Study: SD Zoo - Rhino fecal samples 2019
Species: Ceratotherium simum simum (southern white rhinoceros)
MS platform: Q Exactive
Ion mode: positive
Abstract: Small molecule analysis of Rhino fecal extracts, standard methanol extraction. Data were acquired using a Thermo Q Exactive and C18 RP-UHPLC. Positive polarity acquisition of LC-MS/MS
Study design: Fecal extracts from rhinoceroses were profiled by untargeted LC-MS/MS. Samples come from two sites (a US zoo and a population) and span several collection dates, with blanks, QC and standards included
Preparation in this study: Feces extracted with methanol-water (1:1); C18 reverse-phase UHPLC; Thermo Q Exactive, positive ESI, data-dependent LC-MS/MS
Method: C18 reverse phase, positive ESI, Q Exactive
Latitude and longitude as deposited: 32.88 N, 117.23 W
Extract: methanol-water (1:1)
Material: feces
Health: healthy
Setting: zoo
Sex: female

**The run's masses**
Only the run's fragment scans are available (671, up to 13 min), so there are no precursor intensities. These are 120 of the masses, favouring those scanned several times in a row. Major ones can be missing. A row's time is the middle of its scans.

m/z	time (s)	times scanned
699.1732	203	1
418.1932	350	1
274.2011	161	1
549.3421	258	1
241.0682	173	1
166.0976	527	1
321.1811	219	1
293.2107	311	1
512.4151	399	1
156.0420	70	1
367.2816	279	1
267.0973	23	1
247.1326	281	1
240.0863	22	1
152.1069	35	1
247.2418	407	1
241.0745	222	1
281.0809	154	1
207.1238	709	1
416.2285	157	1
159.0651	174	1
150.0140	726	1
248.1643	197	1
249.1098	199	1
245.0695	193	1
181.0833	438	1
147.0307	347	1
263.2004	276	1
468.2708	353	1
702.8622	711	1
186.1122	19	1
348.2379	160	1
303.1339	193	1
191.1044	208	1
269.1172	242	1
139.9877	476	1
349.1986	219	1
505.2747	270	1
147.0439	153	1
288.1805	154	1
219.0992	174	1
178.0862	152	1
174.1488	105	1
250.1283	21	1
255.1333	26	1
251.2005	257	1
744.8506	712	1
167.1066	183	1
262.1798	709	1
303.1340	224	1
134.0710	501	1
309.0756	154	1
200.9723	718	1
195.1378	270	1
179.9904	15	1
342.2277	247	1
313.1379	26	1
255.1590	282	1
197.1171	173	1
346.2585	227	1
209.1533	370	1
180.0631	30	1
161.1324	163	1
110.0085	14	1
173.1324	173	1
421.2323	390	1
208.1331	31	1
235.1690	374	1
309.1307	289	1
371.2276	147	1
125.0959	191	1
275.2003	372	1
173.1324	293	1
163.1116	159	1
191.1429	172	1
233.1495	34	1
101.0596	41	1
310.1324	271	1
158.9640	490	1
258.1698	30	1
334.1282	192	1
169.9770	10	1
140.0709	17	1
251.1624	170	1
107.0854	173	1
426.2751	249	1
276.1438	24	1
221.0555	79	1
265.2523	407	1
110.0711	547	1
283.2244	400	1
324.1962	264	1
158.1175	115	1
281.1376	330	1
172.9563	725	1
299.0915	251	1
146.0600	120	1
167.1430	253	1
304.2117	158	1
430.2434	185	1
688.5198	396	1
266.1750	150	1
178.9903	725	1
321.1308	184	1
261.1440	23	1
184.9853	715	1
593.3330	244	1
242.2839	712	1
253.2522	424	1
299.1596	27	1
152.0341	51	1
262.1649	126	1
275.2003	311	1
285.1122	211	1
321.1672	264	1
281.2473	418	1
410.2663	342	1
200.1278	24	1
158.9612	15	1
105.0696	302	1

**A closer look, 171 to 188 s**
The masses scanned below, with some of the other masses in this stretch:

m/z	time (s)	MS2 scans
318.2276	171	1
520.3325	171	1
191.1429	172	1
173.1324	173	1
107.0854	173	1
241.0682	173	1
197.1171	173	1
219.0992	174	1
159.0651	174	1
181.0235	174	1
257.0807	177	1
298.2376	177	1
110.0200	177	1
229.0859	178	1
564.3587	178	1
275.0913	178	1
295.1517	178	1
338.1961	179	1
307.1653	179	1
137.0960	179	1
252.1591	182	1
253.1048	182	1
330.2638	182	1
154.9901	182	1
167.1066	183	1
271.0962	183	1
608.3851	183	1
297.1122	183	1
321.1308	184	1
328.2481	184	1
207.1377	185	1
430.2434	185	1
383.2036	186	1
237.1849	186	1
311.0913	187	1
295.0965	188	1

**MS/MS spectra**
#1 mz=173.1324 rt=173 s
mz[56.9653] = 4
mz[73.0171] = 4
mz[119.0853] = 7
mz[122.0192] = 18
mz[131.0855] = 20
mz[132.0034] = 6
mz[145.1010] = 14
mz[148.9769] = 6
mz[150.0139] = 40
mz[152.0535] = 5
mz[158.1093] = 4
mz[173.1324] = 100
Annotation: Precursor loses C2H4 to 145.1010, C3H6 to 131.0855. Ion formula C13H17+; adduct and structure open. This scan alone may not settle the call.

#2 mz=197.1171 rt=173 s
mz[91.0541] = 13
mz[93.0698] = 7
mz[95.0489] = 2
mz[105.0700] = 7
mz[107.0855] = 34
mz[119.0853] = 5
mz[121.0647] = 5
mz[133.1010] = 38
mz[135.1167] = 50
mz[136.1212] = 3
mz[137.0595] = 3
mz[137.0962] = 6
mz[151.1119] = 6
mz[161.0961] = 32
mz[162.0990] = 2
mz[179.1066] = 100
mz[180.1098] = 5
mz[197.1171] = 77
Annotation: Losses: H2O (water) to 179.1066, H4O2 (two waters) to 161.0961. C11H16O3, seen as [M+H]+. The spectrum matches Loliolide, CC1(C)CC(O)CC2(C)OC(=O)C=C12 (MSI level 2). A positional isomer or stereoisomer could give the same spectrum.

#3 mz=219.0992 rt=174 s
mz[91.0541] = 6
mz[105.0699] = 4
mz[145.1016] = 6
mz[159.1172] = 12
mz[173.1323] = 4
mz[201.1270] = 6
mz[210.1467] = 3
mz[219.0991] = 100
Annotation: Elutes with scan 2, and together they fit one molecule, C11H16O3, as [M+H]+ there and [M+Na]+ here. So this ion is probably C11H16NaO3+.

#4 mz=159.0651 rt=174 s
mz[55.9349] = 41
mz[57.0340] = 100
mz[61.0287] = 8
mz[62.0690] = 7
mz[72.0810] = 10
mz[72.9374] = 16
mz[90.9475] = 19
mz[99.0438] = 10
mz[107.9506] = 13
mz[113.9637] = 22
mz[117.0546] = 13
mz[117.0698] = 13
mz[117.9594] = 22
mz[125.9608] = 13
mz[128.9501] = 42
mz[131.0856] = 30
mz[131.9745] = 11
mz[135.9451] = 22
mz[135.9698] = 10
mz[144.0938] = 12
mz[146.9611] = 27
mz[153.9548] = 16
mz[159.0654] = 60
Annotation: Precursor loses C2H2O to 117.0546. Ion formula probably C7H11O4+. Possibly formed in the source.

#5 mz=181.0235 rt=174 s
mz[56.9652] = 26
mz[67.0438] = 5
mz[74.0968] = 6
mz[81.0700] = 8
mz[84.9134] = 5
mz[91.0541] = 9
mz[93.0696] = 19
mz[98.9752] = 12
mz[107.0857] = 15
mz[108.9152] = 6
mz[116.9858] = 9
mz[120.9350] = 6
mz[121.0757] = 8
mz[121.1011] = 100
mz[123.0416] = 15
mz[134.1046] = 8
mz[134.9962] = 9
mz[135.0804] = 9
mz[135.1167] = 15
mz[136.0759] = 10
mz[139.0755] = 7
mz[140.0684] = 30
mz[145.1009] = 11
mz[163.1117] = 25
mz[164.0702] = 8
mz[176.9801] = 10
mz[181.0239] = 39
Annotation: No formula scored well. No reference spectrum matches.

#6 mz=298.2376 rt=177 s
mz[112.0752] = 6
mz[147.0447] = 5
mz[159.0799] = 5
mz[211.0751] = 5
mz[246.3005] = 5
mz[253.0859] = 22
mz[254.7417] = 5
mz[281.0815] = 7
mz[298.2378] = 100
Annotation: Peaks explained: 159.0799 C11H11O+, 112.0752 C6H10NO+. Ion formula probably C17H32NO3+.

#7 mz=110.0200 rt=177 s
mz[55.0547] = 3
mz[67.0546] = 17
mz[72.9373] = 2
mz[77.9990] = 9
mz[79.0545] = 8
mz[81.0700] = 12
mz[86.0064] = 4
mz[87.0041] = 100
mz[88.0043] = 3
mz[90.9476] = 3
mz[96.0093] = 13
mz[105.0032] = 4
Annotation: No formula scored well. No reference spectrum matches.

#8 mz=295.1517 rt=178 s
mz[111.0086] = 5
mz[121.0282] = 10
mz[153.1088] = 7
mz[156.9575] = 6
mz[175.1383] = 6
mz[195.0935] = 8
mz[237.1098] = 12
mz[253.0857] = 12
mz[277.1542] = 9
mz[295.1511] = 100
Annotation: Ion formula probably C14H24NaO5+. This scan alone may not settle the call.

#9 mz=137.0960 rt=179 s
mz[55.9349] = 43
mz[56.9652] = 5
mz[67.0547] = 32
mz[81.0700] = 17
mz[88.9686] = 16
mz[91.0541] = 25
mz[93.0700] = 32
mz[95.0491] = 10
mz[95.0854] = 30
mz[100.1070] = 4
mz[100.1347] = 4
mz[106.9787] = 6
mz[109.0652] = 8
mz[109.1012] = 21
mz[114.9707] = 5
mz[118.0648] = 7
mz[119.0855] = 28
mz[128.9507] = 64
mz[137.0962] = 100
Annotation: Precursor loses H2O to 119.0855, CO to 109.1012, C2H2O to 95.0854, C2H6O to 91.0541. Ion formula C9H13O+; adduct and structure open. (p = 1.00)

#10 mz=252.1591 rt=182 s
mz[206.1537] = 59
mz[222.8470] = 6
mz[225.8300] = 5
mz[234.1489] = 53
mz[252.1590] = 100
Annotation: Precursor loses H2O to 234.1489, CH2O2 to 206.1537. Fragment formulas: 234.1489 C14H20NO2+, 206.1537 C13H20NO+. Ion C14H22NO3+, likely [M+H]+ of C14H21NO3; structure open. (p = 0.79).
Candidates for C14H21NO3 [M+H]+, with the chance of each: CCCCN1CCC2C=CCC(C(=O)O)C2C1=O 0.06; 8-(5-hydroxy-6-methyl-2-pyridinyl)octanoic acid, Cc1nc(CCCCCCCC(=O)O)ccc1O 0.04; other 0.90

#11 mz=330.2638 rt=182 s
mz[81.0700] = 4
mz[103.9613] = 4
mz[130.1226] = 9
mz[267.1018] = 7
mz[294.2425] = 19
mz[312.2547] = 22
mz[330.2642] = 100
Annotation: Precursor loses 2 H2O to 294.2425. Ion C18H36NO4+, likely [M+H]+ of C18H35NO4; structure open.

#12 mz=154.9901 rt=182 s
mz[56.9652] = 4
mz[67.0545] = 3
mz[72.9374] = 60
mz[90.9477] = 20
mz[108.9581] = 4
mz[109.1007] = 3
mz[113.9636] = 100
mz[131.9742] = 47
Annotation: Reads as inorganic or metal-containing ion. (p = 0.80)

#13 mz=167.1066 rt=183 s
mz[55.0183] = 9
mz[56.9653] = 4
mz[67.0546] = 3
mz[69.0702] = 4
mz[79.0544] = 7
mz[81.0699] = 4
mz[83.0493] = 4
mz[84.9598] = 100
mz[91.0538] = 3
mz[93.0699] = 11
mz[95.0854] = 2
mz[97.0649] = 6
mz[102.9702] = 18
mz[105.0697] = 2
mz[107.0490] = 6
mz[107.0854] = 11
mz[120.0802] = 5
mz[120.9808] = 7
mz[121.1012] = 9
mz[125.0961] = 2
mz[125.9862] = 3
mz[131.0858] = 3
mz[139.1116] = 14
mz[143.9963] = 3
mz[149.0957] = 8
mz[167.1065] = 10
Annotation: Precursor loses CO to 139.1116, C2H4O2 to 107.0854. Assigned product ions: 139.1116 C9H15O+, 107.0854 C8H11+, 93.0699 C7H9+. Ion formula C10H15O2+; adduct and structure open. Much of the strong signal is not assigned to this ion.

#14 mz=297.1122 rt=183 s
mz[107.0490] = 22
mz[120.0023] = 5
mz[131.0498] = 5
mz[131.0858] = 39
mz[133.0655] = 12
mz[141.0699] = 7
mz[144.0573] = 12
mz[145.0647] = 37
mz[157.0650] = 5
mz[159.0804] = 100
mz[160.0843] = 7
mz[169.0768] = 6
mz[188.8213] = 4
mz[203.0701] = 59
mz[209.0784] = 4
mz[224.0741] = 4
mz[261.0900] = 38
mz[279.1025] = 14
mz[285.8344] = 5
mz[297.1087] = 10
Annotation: Precursor loses H2O to 279.1025. Assigned ions: 261.0900 C18H13O2+, 203.0701 C12H11O3+, 159.0804 C11H11O+, 145.0647 C10H9O+, 131.0858 C10H11+, 107.0490 C7H7O+. Ion C18H17O4+, likely [M+H]+ of C18H16O4; structure open. (p = 0.86).
Candidates for C18H16O4 [M+H]+, with the chance of each: O=C1OCC(Cc2ccc(O)cc2)=C1Cc1ccc(O)cc1 (in silico) 0.11; other 0.89

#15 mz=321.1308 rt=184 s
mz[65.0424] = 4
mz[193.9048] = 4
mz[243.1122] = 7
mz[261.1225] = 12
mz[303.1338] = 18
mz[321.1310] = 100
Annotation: Ion formula probably C15H22NaO6+. This ion alone may not settle the call.

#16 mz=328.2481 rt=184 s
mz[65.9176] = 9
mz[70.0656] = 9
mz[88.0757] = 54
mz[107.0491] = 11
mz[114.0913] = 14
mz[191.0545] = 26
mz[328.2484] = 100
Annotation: Ion formula C18H34NO4+; adduct and structure open. This scan alone may not settle the call. (p = 0.94).
Candidates for C18H33NO4 [M+H]+, with the chance of each: CC1(C)C2CCC1(C)C(O)C2N1CCOCCOCCOCC1 0.10; other 0.90

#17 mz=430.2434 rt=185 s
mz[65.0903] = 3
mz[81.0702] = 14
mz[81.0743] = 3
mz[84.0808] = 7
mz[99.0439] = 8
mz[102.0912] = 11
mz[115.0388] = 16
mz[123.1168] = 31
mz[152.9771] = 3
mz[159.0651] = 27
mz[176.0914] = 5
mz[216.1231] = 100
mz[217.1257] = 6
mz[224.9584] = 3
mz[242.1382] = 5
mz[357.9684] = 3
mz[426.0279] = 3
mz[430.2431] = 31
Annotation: Fragment formulas: 216.1231 C10H18NO4+, 159.0651 C7H11O4+, 123.1168 C9H15+, 115.0388 C5H7O3+. [M+H]+ of C21H35NO8, probably COC(=O)CCC(=O)OCCN1C(C)(C)CC(OC(=O)CCC(=O)OC)CC1(C)C. (p = 0.78). Class: Carboxylic acids and derivatives.
Candidates for C21H35NO8 [M+H]+, with the chance of each: COC(=O)CCC(=O)OCCN1C(C)(C)CC(OC(=O)CCC(=O)OC)CC1(C)C 0.78; other 0.22

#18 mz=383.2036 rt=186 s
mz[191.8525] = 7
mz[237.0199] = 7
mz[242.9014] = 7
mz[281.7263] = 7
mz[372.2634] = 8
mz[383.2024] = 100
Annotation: Ion formula probably C18H32NaO7+. This scan alone may not settle the call.

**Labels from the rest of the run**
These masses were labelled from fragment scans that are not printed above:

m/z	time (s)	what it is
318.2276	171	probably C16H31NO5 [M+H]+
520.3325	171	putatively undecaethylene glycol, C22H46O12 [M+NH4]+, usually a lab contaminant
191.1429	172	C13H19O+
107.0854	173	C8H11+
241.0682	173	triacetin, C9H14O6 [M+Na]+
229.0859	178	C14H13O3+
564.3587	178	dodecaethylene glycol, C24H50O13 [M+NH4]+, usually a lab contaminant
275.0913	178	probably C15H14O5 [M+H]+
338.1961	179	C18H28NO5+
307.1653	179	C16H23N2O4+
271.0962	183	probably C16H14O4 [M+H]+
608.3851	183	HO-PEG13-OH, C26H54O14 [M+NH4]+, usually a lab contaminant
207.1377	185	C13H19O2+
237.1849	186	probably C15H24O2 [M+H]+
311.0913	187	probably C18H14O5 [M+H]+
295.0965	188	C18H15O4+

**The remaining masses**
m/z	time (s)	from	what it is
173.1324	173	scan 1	probably C13H17+
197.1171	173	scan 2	putatively Loliolide, C11H16O3 [M+H]+
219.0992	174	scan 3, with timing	probably [M+Na]+ of the molecule that gives 197.1171 (putatively Loliolide)
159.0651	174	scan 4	tentatively C7H11O4+
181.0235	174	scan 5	unlabelled
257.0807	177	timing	probably [M+H-H2O]+ of the molecule that gives 275.0913 (C15H14O5)
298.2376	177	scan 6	tentatively C17H32NO3+
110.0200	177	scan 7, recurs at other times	unlabelled (perhaps background, or a peak's tail)
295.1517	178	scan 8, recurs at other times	tentatively C14H24NaO5+ (perhaps background, or a peak's tail)
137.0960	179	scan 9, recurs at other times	C9H13O+ (perhaps background, or a peak's tail)
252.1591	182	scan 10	probably C14H21NO3 [M+H]+
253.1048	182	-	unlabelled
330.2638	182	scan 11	probably C18H35NO4 [M+H]+
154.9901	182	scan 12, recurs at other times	probably an inorganic or metal-containing ion (perhaps background, or a peak's tail)
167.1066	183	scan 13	probably C10H15O2+ (the spectrum may be mixed)
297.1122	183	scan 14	probably C18H16O4 [M+H]+
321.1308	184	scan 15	tentatively C15H22NaO6+
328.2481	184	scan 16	probably C18H34NO4+
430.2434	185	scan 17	likely COC(=O)CCC(=O)OCCN1C(C)(C)CC(OC(=O)CCC(=O)OC)CC1(C)C, C21H35NO8 [M+H]+, usually a lab contaminant
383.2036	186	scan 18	tentatively C18H32NaO7+

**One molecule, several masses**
- At 173 s, 2 masses probably come from one molecule, putatively Loliolide (C11H16O3): 197.1171 [M+H]+ and 219.0992 [M+Na]+.
- At 178 s, 2 masses probably come from one molecule, C15H14O5: 275.0913 [M+H]+ and 257.0807 [M+H-H2O]+.